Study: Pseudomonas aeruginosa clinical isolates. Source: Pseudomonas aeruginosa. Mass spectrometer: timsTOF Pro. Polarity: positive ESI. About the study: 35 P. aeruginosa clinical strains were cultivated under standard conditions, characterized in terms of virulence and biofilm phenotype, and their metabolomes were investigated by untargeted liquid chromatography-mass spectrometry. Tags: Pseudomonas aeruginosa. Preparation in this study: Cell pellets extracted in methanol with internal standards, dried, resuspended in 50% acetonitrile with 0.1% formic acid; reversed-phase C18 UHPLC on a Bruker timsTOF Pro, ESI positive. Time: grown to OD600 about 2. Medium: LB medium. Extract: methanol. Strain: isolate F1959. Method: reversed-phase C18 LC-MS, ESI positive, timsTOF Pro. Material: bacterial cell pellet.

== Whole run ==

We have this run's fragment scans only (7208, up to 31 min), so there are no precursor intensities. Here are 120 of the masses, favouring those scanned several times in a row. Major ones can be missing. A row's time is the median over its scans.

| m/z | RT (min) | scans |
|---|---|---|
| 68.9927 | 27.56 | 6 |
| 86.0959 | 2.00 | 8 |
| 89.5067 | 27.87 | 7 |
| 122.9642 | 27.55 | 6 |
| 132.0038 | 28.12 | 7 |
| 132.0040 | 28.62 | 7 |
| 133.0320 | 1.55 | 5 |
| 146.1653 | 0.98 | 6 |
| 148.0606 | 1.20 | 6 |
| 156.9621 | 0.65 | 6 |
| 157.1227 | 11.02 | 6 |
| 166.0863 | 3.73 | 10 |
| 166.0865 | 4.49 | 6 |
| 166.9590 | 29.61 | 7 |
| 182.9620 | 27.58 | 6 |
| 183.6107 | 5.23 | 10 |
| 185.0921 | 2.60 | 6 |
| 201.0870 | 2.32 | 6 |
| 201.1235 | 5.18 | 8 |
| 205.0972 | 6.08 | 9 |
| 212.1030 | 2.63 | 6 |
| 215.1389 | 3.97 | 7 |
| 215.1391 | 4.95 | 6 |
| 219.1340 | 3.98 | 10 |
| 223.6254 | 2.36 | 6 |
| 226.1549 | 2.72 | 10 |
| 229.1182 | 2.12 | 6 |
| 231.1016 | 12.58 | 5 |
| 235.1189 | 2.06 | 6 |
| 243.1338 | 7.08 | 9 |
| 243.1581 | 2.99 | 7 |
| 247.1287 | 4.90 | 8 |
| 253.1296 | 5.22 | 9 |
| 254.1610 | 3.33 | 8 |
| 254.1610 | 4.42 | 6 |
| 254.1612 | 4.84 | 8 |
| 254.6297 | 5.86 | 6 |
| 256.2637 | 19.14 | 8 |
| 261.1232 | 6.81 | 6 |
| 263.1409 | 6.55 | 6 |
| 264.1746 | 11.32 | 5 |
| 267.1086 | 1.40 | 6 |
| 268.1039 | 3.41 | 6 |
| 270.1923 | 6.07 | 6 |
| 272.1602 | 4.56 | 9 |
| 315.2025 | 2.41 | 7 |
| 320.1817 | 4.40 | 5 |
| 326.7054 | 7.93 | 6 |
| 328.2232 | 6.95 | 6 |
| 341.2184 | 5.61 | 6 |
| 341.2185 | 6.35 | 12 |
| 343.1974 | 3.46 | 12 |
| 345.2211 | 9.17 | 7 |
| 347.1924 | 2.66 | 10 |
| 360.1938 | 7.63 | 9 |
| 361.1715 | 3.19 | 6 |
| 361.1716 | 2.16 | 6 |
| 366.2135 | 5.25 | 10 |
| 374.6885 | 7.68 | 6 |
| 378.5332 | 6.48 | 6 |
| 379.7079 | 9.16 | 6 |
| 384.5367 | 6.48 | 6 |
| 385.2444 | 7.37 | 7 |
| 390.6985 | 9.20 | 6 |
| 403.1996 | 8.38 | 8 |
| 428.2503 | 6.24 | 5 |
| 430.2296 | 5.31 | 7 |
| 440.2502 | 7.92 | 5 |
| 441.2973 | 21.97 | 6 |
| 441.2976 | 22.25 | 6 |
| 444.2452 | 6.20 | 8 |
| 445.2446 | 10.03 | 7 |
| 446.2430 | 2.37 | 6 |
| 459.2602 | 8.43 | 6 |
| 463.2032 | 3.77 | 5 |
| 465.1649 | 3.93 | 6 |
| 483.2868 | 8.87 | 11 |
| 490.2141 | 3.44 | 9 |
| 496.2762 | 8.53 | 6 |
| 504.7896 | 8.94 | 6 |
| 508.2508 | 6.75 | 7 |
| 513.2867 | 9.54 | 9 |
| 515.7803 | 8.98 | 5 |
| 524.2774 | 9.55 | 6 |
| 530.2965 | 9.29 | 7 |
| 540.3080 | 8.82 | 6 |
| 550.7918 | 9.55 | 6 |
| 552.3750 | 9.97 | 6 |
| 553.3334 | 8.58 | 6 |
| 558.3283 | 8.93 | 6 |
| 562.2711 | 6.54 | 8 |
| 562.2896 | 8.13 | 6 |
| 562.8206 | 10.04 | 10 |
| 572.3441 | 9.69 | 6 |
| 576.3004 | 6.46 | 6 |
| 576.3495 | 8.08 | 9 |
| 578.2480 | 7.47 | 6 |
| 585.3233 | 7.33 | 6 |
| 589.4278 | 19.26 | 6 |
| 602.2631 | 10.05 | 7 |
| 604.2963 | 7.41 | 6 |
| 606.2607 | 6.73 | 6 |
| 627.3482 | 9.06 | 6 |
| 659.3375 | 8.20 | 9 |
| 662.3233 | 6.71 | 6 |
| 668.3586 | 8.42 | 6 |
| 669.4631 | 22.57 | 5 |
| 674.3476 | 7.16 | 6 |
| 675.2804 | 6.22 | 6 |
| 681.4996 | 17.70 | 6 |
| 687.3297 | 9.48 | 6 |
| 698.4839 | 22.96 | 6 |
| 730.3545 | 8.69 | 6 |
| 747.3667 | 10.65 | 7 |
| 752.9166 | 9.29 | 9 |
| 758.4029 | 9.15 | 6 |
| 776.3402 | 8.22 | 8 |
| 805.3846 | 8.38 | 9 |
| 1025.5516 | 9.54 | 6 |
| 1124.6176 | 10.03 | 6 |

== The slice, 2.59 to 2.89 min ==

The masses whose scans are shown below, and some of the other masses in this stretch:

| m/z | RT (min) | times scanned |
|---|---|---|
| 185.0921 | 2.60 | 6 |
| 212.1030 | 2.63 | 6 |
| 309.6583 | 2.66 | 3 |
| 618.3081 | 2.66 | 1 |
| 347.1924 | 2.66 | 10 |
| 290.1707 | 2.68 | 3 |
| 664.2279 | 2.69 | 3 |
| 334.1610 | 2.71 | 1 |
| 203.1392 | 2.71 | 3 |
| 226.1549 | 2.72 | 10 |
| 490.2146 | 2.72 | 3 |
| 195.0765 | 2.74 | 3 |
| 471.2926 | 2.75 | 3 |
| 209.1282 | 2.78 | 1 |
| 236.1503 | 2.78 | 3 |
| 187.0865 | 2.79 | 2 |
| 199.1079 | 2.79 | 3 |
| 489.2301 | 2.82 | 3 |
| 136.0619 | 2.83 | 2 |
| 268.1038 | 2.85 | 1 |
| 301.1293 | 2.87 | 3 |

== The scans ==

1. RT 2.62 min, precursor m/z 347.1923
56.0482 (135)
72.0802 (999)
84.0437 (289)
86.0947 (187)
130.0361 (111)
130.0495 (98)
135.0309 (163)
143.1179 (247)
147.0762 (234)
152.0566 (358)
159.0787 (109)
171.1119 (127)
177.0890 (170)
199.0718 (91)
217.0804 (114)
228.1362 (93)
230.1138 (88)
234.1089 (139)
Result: Best ion formula, uncertain: C14H27N4O6+. Confidence 0.60.
Peaks:
  72.0802: C4H10N+
  84.0437: C4H6NO+
  130.0495: C5H8NO3+
  135.0309: C5H3N4O+
  143.1179: C7H15N2O+
  147.0762: C5H11N2O3+
  159.0787: C9H9N3+•
  177.0890: C9H11N3O+•
  199.0718: C8H11N2O4+
  230.1138: C9H16N3O4+
  234.1089: C8H16N3O5+
Possible structures for C14H26N4O6 [M+H]+ (probability):
  Val-Thr-Gln, CC(C)C(N)C(=O)NC(C(=O)NC(CCC(N)=O)C(=O)O)C(C)O: 0.08
  Thr-Val-Gln, CC(C)C(NC(=O)C(N)C(C)O)C(=O)NC(CCC(N)=O)C(=O)O: 0.06
  CC(NC(=O)C(N)C(C)C)C(=O)NCC(=O)NC(C(=O)O)C(C)O: 0.04
  CC(C)C(N)C(=O)NC(CCN)C(=O)NC(CCC(=O)O)C(=O)O (in silico): 0.03
  not listed: 0.79

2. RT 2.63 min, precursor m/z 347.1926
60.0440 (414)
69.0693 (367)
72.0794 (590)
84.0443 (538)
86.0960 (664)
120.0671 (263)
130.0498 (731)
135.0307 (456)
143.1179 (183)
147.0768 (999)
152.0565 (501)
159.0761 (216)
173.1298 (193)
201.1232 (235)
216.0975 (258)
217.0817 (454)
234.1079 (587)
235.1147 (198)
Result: [M+H]+ of C14H26N4O6; a weak lead is Ile-Ser-Gln, CCC(C)C(N)C(=O)NC(CO)C(=O)NC(CCC(N)=O)C(=O)O or something close to it. Confidence 0.50.
Peaks:
  60.0440: C2H6NO+
  69.0693: C5H9+
  84.0443: C4H6NO+
  86.0960: C5H12N+
  130.0498: C5H8NO3+
  135.0307: C5H3N4O+
  143.1179: C7H15N2O+
  147.0768: C5H11N2O3+
  159.0761: C6H11N2O3+
  201.1232: C9H17N2O3+
  216.0975: C8H14N3O4+
  217.0817: C8H13N2O5+
  234.1079: C8H16N3O5+
Possible structures for C14H26N4O6 [M+H]+ (probability):
  Ile-Ser-Gln, CCC(C)C(N)C(=O)NC(CO)C(=O)NC(CCC(N)=O)C(=O)O: 0.25
  not listed: 0.75

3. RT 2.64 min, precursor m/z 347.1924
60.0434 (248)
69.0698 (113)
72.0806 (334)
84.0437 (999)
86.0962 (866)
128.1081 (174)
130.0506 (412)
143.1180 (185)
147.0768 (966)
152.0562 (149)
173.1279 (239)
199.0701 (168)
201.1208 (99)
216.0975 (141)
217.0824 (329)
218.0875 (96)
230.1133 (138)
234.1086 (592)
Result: [M+H]+ of C14H26N4O6; a weak lead is Ile-Ser-Gln, CCC(C)C(N)C(=O)NC(CO)C(=O)NC(CCC(N)=O)C(=O)O or something close to it. Confidence 0.51. Likely class: Polypeptides.
Peaks:
  69.0698: C5H9+
  72.0806: C4H10N+
  84.0437: C4H6NO+
  86.0962: C5H12N+
  128.1081: C7H14NO+
  130.0506: C5H8NO3+
  143.1180: C7H15N2O+
  147.0768: C5H11N2O3+
  152.0562: C4H10NO5+
  173.1279: C8H17N2O2+
  216.0975: C8H14N3O4+
  217.0824: C8H13N2O5+
  230.1133: C9H16N3O4+
  234.1086: C8H16N3O5+
Possible structures for C14H26N4O6 [M+H]+ (probability):
  Ile-Ser-Gln, CCC(C)C(N)C(=O)NC(CO)C(=O)NC(CCC(N)=O)C(=O)O: 0.26
  not listed: 0.74

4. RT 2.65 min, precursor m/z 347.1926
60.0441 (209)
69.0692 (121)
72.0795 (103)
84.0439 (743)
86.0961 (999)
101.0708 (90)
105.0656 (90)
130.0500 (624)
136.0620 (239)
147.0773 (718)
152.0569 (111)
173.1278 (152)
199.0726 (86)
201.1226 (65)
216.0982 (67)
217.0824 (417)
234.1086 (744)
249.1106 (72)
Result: [M+H]+ of C14H26N4O6; a weak lead is Ile-Ser-Gln, CCC(C)C(N)C(=O)NC(CO)C(=O)NC(CCC(N)=O)C(=O)O or something close to it. Confidence 0.51. Likely class: Polypeptides.
Peaks:
  60.0441: C2H6NO+
  69.0692: C5H9+
  84.0439: C4H6NO+
  86.0961: C5H12N+
  101.0708: C4H9N2O+
  105.0656: C3H9N2O2+
  130.0500: C5H8NO3+
  147.0773: C5H11N2O3+
  173.1278: C8H17N2O2+
  201.1226: C9H17N2O3+
  216.0982: C8H14N3O4+
  217.0824: C8H13N2O5+
  234.1086: C8H16N3O5+
Possible structures for C14H26N4O6 [M+H]+ (probability):
  Ile-Ser-Gln, CCC(C)C(N)C(=O)NC(CO)C(=O)NC(CCC(N)=O)C(=O)O: 0.26
  not listed: 0.74

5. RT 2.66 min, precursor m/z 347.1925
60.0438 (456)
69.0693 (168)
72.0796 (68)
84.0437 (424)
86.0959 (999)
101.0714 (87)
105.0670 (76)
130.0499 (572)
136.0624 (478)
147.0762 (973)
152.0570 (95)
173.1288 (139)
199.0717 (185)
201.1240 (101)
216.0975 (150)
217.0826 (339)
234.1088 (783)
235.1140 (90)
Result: [M+H]+ of C14H26N4O6; a weak lead is Ile-Ser-Gln, CCC(C)C(N)C(=O)NC(CO)C(=O)NC(CCC(N)=O)C(=O)O or something close to it. Confidence 0.51. Likely class: Polypeptides.
Peaks:
  60.0438: C2H6NO+
  69.0693: C5H9+
  84.0437: C4H6NO+
  86.0959: C5H12N+
  101.0714: C4H9N2O+
  130.0499: C5H8NO3+
  136.0624: C7H8N2O+•
  147.0762: C5H11N2O3+
  173.1288: C8H17N2O2+
  199.0717: C8H11N2O4+
  201.1240: C9H17N2O3+
  216.0975: C8H14N3O4+
  217.0826: C8H13N2O5+
  234.1088: C8H16N3O5+
Possible structures for C14H26N4O6 [M+H]+ (probability):
  Ile-Ser-Gln, CCC(C)C(N)C(=O)NC(CO)C(=O)NC(CCC(N)=O)C(=O)O: 0.26
  not listed: 0.74

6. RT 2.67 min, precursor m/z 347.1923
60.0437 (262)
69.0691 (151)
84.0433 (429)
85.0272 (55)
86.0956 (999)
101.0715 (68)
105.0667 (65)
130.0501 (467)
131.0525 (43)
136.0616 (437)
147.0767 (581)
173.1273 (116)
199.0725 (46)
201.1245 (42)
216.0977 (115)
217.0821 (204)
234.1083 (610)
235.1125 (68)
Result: Ion C14H27N4O6+, likely [M+H]+ of C14H26N4O6; structure open. Confidence 0.97. Likely class: Polypeptides.
Peaks:
  60.0437: C2H6NO+
  69.0691: C5H9+
  86.0956: C5H12N+
  101.0715: C4H9N2O+
  105.0667: C3H9N2O2+
  130.0501: C5H8NO3+
  147.0767: C5H11N2O3+
  199.0725: C8H11N2O4+
  201.1245: C9H17N2O3+
  216.0977: C8H14N3O4+
  217.0821: C8H13N2O5+
  234.1083: C8H16N3O5+

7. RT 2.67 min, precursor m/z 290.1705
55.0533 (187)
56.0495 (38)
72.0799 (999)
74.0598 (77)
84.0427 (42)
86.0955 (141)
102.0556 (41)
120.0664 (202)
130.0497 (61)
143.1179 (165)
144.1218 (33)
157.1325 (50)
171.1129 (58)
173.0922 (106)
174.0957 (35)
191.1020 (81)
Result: [M+H]+ of C12H23N3O5; a weak lead is Val-Ala-Thr, CC(NC(=O)C(N)C(C)C)C(=O)NC(C(=O)O)C(C)O or something close to it. Confidence 0.55.
Peaks:
  55.0533: C4H7+
  72.0799: C4H10N+
  74.0598: C3H8NO+
  86.0955: C5H12N+
  102.0556: C4H8NO2+
  120.0664: C4H10NO3+
  130.0497: C5H8NO3+
  143.1179: C7H15N2O+
  171.1129: C8H15N2O2+
  173.0922: C7H13N2O3+
  191.1020: C7H15N2O4+ (C5H9NO lost)

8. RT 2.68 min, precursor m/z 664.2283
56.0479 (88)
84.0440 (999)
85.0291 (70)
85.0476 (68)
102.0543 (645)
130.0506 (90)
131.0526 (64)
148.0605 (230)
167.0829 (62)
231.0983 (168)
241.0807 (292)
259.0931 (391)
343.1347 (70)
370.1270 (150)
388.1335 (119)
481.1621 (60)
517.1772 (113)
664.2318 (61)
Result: Ion C25H38N5O16+, likely [M+H]+ of C25H37N5O16; structure open. Confidence 0.92.
Peaks:
  84.0440: C4H6NO+
  85.0291: C4H5O2+
  102.0543: C4H8NO2+
  130.0506: C5H8NO3+
  148.0605: C5H10NO4+
  231.0983: C9H15N2O5+
  241.0807: C8H11N5O4+•
  259.0931: C10H15N2O6+
  370.1270: C17H22O9+•
  481.1621: C13H29N4O15+
  664.2318: C25H38N5O16+ (precursor)
Possible structures for C25H37N5O16 [M+H]+ (probability):
  NC(CCC(=O)O)C(=O)NC(CCC(=O)O)C(=O)NC(CCC(=O)O)C(=O)NC(CCC(=O)O)C(=O)NC(CCC(=O)O)C(=O)O (in silico): 0.12
  not listed: 0.88

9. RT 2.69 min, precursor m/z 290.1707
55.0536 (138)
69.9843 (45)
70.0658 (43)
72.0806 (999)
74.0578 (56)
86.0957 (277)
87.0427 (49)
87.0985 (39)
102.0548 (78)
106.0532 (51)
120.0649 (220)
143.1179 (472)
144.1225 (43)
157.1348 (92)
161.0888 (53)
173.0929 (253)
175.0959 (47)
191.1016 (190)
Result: [M+H]+ of C12H23N3O5; a weak lead is Val-Ala-Thr, CC(NC(=O)C(N)C(C)C)C(=O)NC(C(=O)O)C(C)O or something close to it. Confidence 0.54.
Peaks:
  55.0536: C4H7+
  70.0658: C4H8N+
  72.0806: C4H10N+
  86.0957: C5H12N+
  102.0548: C4H8NO2+
  120.0649: C4H10NO3+
  143.1179: C7H15N2O+
  173.0929: C7H13N2O3+

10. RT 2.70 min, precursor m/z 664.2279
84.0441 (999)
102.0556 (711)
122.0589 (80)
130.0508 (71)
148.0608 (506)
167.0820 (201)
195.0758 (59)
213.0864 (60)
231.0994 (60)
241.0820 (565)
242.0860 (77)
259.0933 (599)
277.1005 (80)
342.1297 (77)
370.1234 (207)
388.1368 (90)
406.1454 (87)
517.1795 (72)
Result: Ion C25H38N5O16+, likely [M+H]+ of C25H37N5O16; structure open. Confidence 0.93.
Peaks:
  84.0441: C4H6NO+
  102.0556: C4H8NO2+
  130.0508: C5H8NO3+
  148.0608: C5H10NO4+
  167.0820: C8H11N2O2+
  195.0758: C9H11N2O3+
  213.0864: C9H13N2O4+
  241.0820: C10H13N2O5+
  259.0933: C10H15N2O6+
  342.1297: C14H20N3O7+
  370.1234: C15H20N3O8+
  406.1454: C15H24N3O10+
Possible structures for C25H37N5O16 [M+H]+ (probability):
  NC(CCC(=O)O)C(=O)NC(CCC(=O)O)C(=O)NC(CCC(=O)O)C(=O)NC(CCC(=O)O)C(=O)NC(CCC(=O)O)C(=O)O (in silico): 0.12
  not listed: 0.88

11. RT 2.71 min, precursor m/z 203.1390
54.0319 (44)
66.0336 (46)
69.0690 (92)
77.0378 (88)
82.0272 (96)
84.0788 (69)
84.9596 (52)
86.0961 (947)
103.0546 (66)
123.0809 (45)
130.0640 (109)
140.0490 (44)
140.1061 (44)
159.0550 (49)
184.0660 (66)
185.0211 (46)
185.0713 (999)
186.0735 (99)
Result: Best ion formula, uncertain: C9H19N2O3+.

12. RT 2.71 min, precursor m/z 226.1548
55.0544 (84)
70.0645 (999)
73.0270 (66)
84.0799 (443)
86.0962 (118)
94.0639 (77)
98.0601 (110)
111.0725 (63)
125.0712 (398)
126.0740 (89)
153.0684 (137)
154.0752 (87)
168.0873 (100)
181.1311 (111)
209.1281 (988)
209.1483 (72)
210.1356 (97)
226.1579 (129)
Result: Ion C11H20N3O2+, likely [M+H]+ of C11H19N3O2; structure open. Confidence 0.78. Likely class: Carboxylic acids and derivatives.
Peaks:
  55.0544: C4H7+
  70.0645: C4H8N+
  84.0799: C5H10N+
  86.0962: C5H12N+
  98.0601: C5H8NO+
  125.0712: C6H9N2O+
  209.1281: C11H17N2O2+ (NH3 lost)
  226.1579: C11H20N3O2+ (precursor)

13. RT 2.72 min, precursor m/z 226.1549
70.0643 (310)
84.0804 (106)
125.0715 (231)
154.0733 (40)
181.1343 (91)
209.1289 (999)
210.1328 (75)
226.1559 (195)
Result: Ion C11H20N3O2+, likely [M+H]+ of C11H19N3O2; structure open. Confidence 0.80. Likely class: Carboxylic acids and derivatives.
Peaks:
  70.0643: C4H8N+
  84.0804: C5H10N+
  125.0715: C6H9N2O+
  181.1343: C10H17N2O+ (CH3NO lost)
  209.1289: C11H17N2O2+ (NH3 lost)
  226.1559: C11H20N3O2+ (precursor)

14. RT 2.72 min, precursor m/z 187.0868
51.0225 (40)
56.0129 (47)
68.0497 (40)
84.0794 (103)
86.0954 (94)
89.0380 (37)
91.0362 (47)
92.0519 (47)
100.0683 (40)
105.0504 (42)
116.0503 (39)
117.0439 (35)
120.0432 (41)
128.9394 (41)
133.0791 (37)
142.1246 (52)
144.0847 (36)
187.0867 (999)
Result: Best ion formula, uncertain: C11H11N2O+.

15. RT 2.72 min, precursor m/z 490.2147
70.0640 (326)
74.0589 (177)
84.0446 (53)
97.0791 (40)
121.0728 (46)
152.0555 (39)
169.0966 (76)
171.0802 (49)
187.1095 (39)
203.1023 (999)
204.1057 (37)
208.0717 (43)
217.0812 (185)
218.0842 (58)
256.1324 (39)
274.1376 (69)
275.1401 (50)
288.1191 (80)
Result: Ion C19H32N5O10+, likely [M+H]+ of C19H31N5O10; structure open. Confidence 0.94. Likely class: Polypeptides.
Peaks:
  84.0446: C4H6NO+
  169.0966: C8H13N2O2+
  171.0802: C12H11O+
  203.1023: C8H15N2O4+
  208.0717: C9H10N3O3+
  217.0812: C8H13N2O5+
  275.1401: C15H19N2O3+
  288.1191: C11H18N3O6+

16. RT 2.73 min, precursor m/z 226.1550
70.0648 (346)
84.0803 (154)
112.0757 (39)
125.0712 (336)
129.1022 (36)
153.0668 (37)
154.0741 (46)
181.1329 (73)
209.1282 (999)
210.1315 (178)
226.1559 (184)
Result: Ion C11H20N3O2+, likely [M+H]+ of C11H19N3O2; structure open. Confidence 0.82. Likely class: Carboxylic acids and derivatives.
Peaks:
  70.0648: C4H8N+
  84.0803: C5H10N+
  125.0712: C6H9N2O+
  181.1329: C10H17N2O+ (CH3NO lost)
  209.1282: C11H17N2O2+ (NH3 lost)
  226.1559: C11H20N3O2+ (precursor)

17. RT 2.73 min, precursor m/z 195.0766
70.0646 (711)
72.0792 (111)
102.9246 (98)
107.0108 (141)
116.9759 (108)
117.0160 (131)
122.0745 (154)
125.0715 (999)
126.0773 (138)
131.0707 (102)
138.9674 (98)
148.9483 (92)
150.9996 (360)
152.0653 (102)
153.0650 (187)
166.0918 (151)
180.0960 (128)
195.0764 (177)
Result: Ion C9H11N2O3+, likely [M+H]+ of C9H10N2O3; structure open.

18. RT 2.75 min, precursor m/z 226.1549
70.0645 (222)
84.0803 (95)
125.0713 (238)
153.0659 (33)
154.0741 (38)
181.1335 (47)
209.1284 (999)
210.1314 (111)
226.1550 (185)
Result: Ion C11H20N3O2+, likely [M+H]+ of C11H19N3O2; structure open. Confidence 0.82. Likely class: Carboxylic acids and derivatives.
Peaks:
  70.0645: C4H8N+
  84.0803: C5H10N+
  125.0713: C6H9N2O+
  181.1335: C10H17N2O+ (CH3NO lost)
  209.1284: C11H17N2O2+ (NH3 lost)
  226.1550: C11H20N3O2+ (precursor)

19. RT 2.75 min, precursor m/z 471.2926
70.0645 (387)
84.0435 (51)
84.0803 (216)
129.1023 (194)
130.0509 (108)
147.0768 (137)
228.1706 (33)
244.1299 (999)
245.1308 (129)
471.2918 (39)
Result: Ion formula C21H39N6O6+; adduct and structure open. Confidence 1.00. Likely class: Carboxylic acids and derivatives.
Peaks:
  70.0645: C4H8N+
  84.0435: C4H6NO+
  84.0803: C5H10N+
  129.1023: C6H13N2O+
  130.0509: C5H8NO3+
  147.0768: C5H11N2O3+
  244.1299: C10H18N3O4+
  471.2918: C21H39N6O6+ (precursor)

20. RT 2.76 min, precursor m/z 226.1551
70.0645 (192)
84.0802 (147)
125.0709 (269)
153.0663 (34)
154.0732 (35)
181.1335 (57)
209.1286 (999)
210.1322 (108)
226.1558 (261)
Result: Ion C11H20N3O2+, likely [M+H]+ of C11H19N3O2; structure open. Confidence 0.82. Likely class: Carboxylic acids and derivatives.
Peaks:
  70.0645: C4H8N+
  84.0802: C5H10N+
  125.0709: C6H9N2O+
  181.1335: C10H17N2O+ (CH3NO lost)
  209.1286: C11H17N2O2+ (NH3 lost)
  226.1558: C11H20N3O2+ (precursor)

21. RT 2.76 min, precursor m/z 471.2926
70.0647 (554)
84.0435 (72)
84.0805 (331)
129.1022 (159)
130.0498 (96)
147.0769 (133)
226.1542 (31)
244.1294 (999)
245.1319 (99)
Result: Ion formula C21H39N6O6+; adduct and structure open. Confidence 1.00. Likely class: Carboxylic acids and derivatives.
Peaks:
  70.0647: C4H8N+
  84.0805: C5H10N+
  129.1022: C6H13N2O+
  130.0498: C5H8NO3+
  147.0769: C5H11N2O3+
  244.1294: C10H18N3O4+

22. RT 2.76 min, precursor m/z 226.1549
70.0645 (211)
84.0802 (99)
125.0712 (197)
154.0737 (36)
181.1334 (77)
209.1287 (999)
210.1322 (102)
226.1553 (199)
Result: Ion C11H20N3O2+, likely [M+H]+ of C11H19N3O2; structure open. Confidence 0.82. Likely class: Carboxylic acids and derivatives.
Peaks:
  70.0645: C4H8N+
  84.0802: C5H10N+
  125.0712: C6H9N2O+
  181.1334: C10H17N2O+ (CH3NO lost)
  209.1287: C11H17N2O2+ (NH3 lost)
  226.1553: C11H20N3O2+ (precursor)

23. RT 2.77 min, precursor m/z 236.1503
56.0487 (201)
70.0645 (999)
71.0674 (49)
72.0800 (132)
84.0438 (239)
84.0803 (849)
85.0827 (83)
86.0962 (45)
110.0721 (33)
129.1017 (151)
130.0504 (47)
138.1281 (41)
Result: Ion formula C11H18N5O+; adduct and structure open. This ion alone may not settle the call. Confidence 0.93.
Peaks:
  56.0487: C3H6N+
  70.0645: C4H8N+
  72.0800: C4H10N+
  84.0438: C4H6NO+
  84.0803: C5H10N+
  86.0962: C5H12N+
  129.1017: C6H13N2O+
  138.1281: C9H16N+ (C2H2N4O lost)

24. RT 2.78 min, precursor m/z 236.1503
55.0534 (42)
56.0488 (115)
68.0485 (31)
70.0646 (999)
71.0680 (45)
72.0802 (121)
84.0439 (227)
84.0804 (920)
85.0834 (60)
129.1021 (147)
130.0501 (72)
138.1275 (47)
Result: Ion formula C11H18N5O+; adduct and structure open. This ion alone may not settle the call. Confidence 0.95.
Peaks:
  55.0534: C4H7+
  56.0488: C3H6N+
  70.0646: C4H8N+
  72.0802: C4H10N+
  84.0439: C4H6NO+
  84.0804: C5H10N+
  129.1021: C6H13N2O+
  138.1275: C9H16N+ (C2H2N4O lost)

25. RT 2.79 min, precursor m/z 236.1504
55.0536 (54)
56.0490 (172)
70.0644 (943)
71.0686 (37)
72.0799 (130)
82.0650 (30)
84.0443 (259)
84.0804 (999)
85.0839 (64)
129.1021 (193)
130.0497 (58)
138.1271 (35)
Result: Ion formula C11H18N5O+; adduct and structure open. This ion alone may not settle the call. Confidence 0.95.
Peaks:
  55.0536: C4H7+
  56.0490: C3H6N+
  70.0644: C4H8N+
  72.0799: C4H10N+
  84.0443: C4H6NO+
  84.0804: C5H10N+
  129.1021: C6H13N2O+

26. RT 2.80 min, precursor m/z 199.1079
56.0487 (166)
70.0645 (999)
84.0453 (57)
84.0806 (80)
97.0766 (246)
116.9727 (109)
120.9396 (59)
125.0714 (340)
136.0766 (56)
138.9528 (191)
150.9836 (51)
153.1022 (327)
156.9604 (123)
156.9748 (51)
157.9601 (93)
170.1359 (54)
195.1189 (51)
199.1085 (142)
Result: Ion formula C9H15N2O3+; adduct and structure open. Confidence 0.99. Likely class: Carboxylic acids and derivatives.
Peaks:
  56.0487: C3H6N+
  70.0645: C4H8N+
  84.0453: C4H6NO+
  84.0806: C5H10N+
  97.0766: C5H9N2+
  125.0714: C6H9N2O+ (C3H6O2 lost)
  136.0766: C8H10NO+ (CH5NO2 lost)
  153.1022: C8H13N2O+ (CH2O2 lost)
  199.1085: C9H15N2O3+ (precursor)

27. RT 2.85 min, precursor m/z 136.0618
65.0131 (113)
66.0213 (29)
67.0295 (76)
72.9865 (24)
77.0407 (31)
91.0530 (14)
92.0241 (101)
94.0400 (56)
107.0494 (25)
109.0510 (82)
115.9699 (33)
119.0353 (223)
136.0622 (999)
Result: [M+H]+ of C5H5N5. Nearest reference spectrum Adenine, Nc1nc[nH]c2ncnc1-2; the fit is partial, so an isomer is as likely. (Organoheterocyclic compounds / Imidazopyrimidines).
Peaks:
  65.0131: C3HN2+ (C2H5N3 lost)
  67.0295: C3H3N2+ (C2H3N3 lost)
  92.0241: C4H2N3+ (CH4N2 lost)
  94.0400: C4H4N3+ (CH2N2 lost)
  109.0510: C4H5N4+ (HCN lost)
  119.0353: C5H3N4+ (NH3 lost)
  136.0622: C5H6N5+ (precursor)

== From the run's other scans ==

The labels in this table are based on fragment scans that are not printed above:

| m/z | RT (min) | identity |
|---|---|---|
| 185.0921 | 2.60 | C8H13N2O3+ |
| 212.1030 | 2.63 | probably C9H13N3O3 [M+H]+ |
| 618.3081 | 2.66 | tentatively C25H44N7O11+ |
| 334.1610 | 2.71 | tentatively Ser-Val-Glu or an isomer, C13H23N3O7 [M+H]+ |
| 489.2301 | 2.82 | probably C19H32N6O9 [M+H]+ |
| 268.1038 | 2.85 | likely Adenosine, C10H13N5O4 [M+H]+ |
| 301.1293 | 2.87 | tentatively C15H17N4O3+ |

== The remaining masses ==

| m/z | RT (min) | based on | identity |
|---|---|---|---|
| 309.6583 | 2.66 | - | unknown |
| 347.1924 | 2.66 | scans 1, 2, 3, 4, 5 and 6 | tentatively Ile-Ser-Gln or an isomer, C14H26N4O6 [M+H]+ |
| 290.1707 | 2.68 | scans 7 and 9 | tentatively Val-Ala-Thr or an isomer, C12H23N3O5 [M+H]+ |
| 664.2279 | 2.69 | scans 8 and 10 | probably C25H37N5O16 [M+H]+ |
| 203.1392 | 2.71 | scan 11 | tentatively C9H19N2O3+ |
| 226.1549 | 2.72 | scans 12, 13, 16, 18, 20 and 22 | probably C11H19N3O2 [M+H]+ |
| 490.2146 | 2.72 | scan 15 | probably C19H31N5O10 [M+H]+ |
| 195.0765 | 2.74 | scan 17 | probably C9H10N2O3 [M+H]+ |
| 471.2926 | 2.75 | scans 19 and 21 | C21H39N6O6+ |
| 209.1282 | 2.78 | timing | probably [M+H-NH3]+ of the molecule that gives 226.1549 (C11H19N3O2) |
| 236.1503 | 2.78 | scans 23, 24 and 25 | probably C11H18N5O+ |
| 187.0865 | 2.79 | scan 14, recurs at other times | tentatively C11H11N2O+ (perhaps background, or a peak's tail) |
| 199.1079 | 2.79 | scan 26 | C9H15N2O3+ |
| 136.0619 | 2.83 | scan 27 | tentatively Adenine or an isomer, C5H5N5 [M+H]+ |

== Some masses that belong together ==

- At 2.72 min, 2 masses probably come from one molecule, C11H19N3O2: 226.1549 [M+H]+ and 209.1282 [M+H-NH3]+.